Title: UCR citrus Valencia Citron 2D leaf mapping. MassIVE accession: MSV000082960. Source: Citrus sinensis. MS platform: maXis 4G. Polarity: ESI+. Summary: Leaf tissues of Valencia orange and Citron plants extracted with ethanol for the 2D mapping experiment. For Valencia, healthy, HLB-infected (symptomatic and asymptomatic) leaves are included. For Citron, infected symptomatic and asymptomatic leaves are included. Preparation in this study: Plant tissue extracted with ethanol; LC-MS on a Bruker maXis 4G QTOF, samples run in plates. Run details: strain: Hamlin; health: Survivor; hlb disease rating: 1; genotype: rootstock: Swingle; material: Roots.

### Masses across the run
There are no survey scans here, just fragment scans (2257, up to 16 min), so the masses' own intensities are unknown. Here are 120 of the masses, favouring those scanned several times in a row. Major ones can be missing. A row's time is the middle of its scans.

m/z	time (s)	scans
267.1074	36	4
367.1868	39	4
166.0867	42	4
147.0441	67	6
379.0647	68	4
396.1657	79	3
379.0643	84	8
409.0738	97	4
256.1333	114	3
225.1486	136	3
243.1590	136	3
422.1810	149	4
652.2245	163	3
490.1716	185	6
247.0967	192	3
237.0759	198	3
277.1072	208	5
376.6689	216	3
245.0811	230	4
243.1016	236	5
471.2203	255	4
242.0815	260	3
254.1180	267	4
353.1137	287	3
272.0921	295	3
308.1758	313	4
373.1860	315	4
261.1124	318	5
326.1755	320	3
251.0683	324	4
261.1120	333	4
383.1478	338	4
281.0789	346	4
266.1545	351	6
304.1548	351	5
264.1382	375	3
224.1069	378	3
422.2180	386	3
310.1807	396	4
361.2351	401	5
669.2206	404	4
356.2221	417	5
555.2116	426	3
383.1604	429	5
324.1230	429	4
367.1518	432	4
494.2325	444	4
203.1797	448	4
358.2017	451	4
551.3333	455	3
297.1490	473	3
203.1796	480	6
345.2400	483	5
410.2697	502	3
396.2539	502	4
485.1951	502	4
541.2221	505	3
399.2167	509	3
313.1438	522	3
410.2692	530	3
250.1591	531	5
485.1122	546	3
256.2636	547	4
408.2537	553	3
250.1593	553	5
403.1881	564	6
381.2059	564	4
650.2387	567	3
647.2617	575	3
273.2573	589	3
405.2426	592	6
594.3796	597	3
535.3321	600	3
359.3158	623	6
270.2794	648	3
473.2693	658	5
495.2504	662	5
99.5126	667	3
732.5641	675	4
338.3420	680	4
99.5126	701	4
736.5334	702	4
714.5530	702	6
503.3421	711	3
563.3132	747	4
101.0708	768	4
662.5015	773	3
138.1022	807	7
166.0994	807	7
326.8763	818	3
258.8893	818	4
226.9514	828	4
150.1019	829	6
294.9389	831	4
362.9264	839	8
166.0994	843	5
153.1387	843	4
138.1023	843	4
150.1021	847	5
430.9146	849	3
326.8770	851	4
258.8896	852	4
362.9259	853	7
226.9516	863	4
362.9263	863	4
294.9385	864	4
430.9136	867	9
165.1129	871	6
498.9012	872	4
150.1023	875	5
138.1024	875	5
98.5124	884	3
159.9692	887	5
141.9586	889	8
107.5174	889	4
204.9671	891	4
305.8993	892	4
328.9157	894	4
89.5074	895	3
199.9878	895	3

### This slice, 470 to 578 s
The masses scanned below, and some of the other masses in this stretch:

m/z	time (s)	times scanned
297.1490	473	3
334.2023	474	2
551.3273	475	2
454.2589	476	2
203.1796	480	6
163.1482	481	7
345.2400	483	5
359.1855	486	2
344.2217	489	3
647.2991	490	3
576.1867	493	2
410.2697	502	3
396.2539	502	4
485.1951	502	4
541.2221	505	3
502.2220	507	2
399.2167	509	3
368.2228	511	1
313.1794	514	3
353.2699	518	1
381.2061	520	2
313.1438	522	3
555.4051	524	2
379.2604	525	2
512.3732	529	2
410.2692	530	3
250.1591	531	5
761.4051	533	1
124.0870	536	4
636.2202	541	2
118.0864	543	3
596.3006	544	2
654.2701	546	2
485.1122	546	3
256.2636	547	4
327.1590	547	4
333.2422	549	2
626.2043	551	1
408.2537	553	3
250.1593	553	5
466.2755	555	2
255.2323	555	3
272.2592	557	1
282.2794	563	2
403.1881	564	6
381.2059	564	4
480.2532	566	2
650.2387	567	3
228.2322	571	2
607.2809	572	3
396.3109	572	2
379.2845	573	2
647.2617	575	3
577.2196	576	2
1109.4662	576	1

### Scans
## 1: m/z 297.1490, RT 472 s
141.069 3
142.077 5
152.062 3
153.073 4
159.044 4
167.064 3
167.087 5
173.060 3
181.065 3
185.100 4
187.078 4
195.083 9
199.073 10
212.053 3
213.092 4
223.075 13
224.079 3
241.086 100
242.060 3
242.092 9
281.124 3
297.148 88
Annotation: Ion formula C19H21O3+; adduct and structure open.
Candidates for C19H20O3 [M+H]+, with the chance of each:
  CC(C)=CCc1c2c(cc3ccc(=O)oc13)C=CC(C)(C)O2 0.34
  CC(C)=CCc1cc2cc3c(cc2oc1=O)OC(C)(C)C=C3 0.10
  something else 0.56

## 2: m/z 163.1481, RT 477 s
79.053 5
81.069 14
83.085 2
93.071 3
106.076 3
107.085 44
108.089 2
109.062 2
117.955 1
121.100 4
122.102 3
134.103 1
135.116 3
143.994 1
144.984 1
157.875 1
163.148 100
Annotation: Ion formula C12H19+; adduct and structure open.

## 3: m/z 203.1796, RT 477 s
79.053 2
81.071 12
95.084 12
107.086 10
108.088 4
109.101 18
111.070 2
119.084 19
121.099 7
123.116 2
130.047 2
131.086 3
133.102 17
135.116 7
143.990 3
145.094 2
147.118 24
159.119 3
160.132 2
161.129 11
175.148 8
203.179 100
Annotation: Ion formula C15H23+; adduct and structure open.

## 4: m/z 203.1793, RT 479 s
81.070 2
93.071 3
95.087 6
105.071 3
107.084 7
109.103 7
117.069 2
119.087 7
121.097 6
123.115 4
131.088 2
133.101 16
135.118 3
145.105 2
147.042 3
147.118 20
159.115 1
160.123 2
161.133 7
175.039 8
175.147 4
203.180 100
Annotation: Ion formula C15H23+; adduct and structure open.

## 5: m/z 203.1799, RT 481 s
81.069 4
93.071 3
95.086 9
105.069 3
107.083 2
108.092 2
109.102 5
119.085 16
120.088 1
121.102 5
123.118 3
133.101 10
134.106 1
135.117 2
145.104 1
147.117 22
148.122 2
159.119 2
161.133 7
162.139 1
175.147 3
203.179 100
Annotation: Ion formula C15H23+; adduct and structure open.

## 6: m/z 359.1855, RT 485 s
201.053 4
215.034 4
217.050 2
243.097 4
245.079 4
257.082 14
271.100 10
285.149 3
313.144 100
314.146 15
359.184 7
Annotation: Likely formula C21H26O5 ([M+H]+, ion C21H27O5+).

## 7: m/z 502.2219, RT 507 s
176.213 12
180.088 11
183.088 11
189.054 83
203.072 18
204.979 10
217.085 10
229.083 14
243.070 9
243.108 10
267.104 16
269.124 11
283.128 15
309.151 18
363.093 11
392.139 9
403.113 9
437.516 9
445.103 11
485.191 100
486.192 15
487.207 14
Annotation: Ion formula C30H32NO6+; adduct and structure open. This scan alone may not settle the call.

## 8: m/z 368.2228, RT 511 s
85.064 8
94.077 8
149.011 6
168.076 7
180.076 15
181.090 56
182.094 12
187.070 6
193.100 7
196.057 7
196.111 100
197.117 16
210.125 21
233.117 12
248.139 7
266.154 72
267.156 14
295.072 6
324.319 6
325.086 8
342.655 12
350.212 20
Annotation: Ion formula C23H30NO3+; adduct and structure open.

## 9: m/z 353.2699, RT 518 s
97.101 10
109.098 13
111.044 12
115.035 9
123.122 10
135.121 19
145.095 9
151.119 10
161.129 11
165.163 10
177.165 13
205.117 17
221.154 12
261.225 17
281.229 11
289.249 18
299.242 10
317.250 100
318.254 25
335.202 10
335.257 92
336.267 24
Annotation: Ion formula C21H37O4+; adduct and structure open.

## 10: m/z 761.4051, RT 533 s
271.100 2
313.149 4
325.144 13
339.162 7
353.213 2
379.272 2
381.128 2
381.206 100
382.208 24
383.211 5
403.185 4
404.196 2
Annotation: Ion formula probably C48H57O8+.

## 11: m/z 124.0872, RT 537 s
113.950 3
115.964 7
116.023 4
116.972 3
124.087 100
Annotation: Ion formula probably C6H10N3+.

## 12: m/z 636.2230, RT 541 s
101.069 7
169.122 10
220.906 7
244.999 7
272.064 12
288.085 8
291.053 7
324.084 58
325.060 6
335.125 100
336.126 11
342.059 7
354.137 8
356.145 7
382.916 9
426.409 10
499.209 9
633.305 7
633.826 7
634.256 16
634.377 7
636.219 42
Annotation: Candidate ion formulas, none certain: C37H34NO9+, score 0.28.

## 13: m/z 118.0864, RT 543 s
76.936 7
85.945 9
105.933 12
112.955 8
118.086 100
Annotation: Ion formula C5H12NO2+; adduct and structure open.

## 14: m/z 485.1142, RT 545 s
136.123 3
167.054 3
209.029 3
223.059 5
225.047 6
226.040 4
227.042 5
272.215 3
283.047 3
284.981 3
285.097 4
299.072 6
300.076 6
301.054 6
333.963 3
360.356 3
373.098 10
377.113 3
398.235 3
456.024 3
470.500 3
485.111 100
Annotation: Ion formula probably C23H21F3N2NaO3S+. Another ion of the same compound would help confirm this.

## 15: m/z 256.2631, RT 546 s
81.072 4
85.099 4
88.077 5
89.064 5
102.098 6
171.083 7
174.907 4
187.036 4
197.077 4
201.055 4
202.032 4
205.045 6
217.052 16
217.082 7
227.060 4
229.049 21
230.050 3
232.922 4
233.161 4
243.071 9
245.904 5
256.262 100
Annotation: Ion formula probably C16H34NO+. This scan alone may not settle the call.

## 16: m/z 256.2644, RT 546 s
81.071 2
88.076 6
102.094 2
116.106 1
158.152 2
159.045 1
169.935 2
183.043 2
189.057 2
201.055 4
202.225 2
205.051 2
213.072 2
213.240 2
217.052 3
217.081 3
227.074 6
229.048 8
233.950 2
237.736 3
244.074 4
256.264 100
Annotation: Ion formula probably C16H34NO+. This scan alone may not settle the call.

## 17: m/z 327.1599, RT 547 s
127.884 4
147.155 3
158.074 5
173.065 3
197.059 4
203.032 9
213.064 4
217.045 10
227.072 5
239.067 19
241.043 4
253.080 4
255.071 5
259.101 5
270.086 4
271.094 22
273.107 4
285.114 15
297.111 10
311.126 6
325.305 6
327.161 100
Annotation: Likely formula C20H22O4 ([M+H]+, ion C20H23O4+).

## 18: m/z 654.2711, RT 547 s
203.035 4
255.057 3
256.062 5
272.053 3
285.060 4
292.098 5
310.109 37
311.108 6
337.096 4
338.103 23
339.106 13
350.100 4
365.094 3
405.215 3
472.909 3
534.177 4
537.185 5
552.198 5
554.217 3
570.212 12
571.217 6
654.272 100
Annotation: Candidate ion formulas, none certain: C26H44N3O16+, score 0.16.

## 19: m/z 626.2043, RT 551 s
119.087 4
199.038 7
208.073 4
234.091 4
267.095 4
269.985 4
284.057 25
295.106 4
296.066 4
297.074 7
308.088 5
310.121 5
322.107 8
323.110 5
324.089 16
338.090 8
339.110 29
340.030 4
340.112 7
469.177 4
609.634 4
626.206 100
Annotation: Candidate ion formulas, none certain: C23H36N3O17+, score 0.15.

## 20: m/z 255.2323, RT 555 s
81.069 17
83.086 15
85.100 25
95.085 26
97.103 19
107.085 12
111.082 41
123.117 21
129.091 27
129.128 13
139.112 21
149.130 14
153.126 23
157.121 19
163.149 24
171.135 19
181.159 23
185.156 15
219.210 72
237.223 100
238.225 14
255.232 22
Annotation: Ion formula C16H31O2+; adduct and structure open.

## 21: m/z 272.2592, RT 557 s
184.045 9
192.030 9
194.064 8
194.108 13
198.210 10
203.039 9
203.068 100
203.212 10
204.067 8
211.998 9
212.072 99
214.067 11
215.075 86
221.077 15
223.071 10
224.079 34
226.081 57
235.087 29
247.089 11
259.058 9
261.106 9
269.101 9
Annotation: Ion formula probably C16H34NO2+. Much of the strong signal is not assigned to this ion.

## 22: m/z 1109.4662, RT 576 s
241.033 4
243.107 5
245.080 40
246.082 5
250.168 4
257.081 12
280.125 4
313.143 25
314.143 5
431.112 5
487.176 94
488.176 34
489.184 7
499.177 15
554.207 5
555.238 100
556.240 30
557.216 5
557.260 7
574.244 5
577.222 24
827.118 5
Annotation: Likely formula C34H34O7 ([2M+H]+, ion C68H69O14+). Another ion of the same compound would help confirm this.

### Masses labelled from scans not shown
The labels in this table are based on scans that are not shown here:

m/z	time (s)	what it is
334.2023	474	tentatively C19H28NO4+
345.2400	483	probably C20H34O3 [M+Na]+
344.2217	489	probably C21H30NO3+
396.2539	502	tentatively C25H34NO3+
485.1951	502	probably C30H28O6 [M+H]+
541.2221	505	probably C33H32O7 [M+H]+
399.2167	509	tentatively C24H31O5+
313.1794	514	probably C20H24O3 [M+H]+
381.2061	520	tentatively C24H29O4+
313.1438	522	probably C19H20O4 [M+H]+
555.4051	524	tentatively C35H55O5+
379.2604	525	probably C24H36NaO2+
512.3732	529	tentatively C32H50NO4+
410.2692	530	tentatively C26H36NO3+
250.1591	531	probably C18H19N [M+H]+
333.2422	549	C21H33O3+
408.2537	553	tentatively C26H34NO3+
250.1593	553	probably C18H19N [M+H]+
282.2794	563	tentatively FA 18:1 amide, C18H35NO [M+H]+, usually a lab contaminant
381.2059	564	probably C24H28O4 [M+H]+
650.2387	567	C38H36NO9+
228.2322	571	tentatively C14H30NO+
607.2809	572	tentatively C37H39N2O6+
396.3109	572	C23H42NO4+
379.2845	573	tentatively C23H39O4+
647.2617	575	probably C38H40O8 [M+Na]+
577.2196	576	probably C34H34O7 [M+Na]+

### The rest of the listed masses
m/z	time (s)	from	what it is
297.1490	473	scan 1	C19H21O3+
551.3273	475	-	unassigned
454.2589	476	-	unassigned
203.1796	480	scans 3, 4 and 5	C15H23+
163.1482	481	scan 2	C12H19+
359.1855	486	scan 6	probably C21H26O5 [M+H]+
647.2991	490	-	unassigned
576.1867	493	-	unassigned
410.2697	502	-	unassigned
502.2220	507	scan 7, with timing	probably [M+NH4]+ of the molecule that gives 485.1951 (C30H28O6)
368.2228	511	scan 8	C23H30NO3+
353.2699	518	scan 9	C21H37O4+
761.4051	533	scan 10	tentatively C48H57O8+
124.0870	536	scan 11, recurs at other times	tentatively C6H10N3+ (perhaps background, or a peak's tail)
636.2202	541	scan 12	unassigned
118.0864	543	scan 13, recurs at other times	probably C5H12NO2+ (perhaps background, or a peak's tail)
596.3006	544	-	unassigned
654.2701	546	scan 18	unassigned
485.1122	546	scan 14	tentatively C23H21F3N2NaO3S+
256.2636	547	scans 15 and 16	tentatively C16H34NO+
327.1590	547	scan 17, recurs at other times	probably C20H22O4 [M+H]+ (perhaps background, or a peak's tail)
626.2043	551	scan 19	unassigned
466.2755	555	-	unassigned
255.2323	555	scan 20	C16H31O2+
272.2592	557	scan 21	tentatively C16H34NO2+ (the spectrum may be mixed)
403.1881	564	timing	probably [M+Na]+ of the molecule that gives 381.2059 (C24H28O4)
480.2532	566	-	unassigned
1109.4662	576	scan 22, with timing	probably [2M+H]+ of the molecule that gives 577.2196 (C34H34O7)

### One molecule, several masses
- At 502 s, 2 masses probably come from one molecule, C30H28O6: 485.1951 [M+H]+ and 502.2220 [M+NH4]+.
- At 564 s, 2 masses probably come from one molecule, C24H28O4: 381.2059 [M+H]+ and 403.1881 [M+Na]+.
- At 576 s, 2 masses probably come from one molecule, C34H34O7: 577.2196 [M+Na]+ and 1109.4662 [2M+H]+.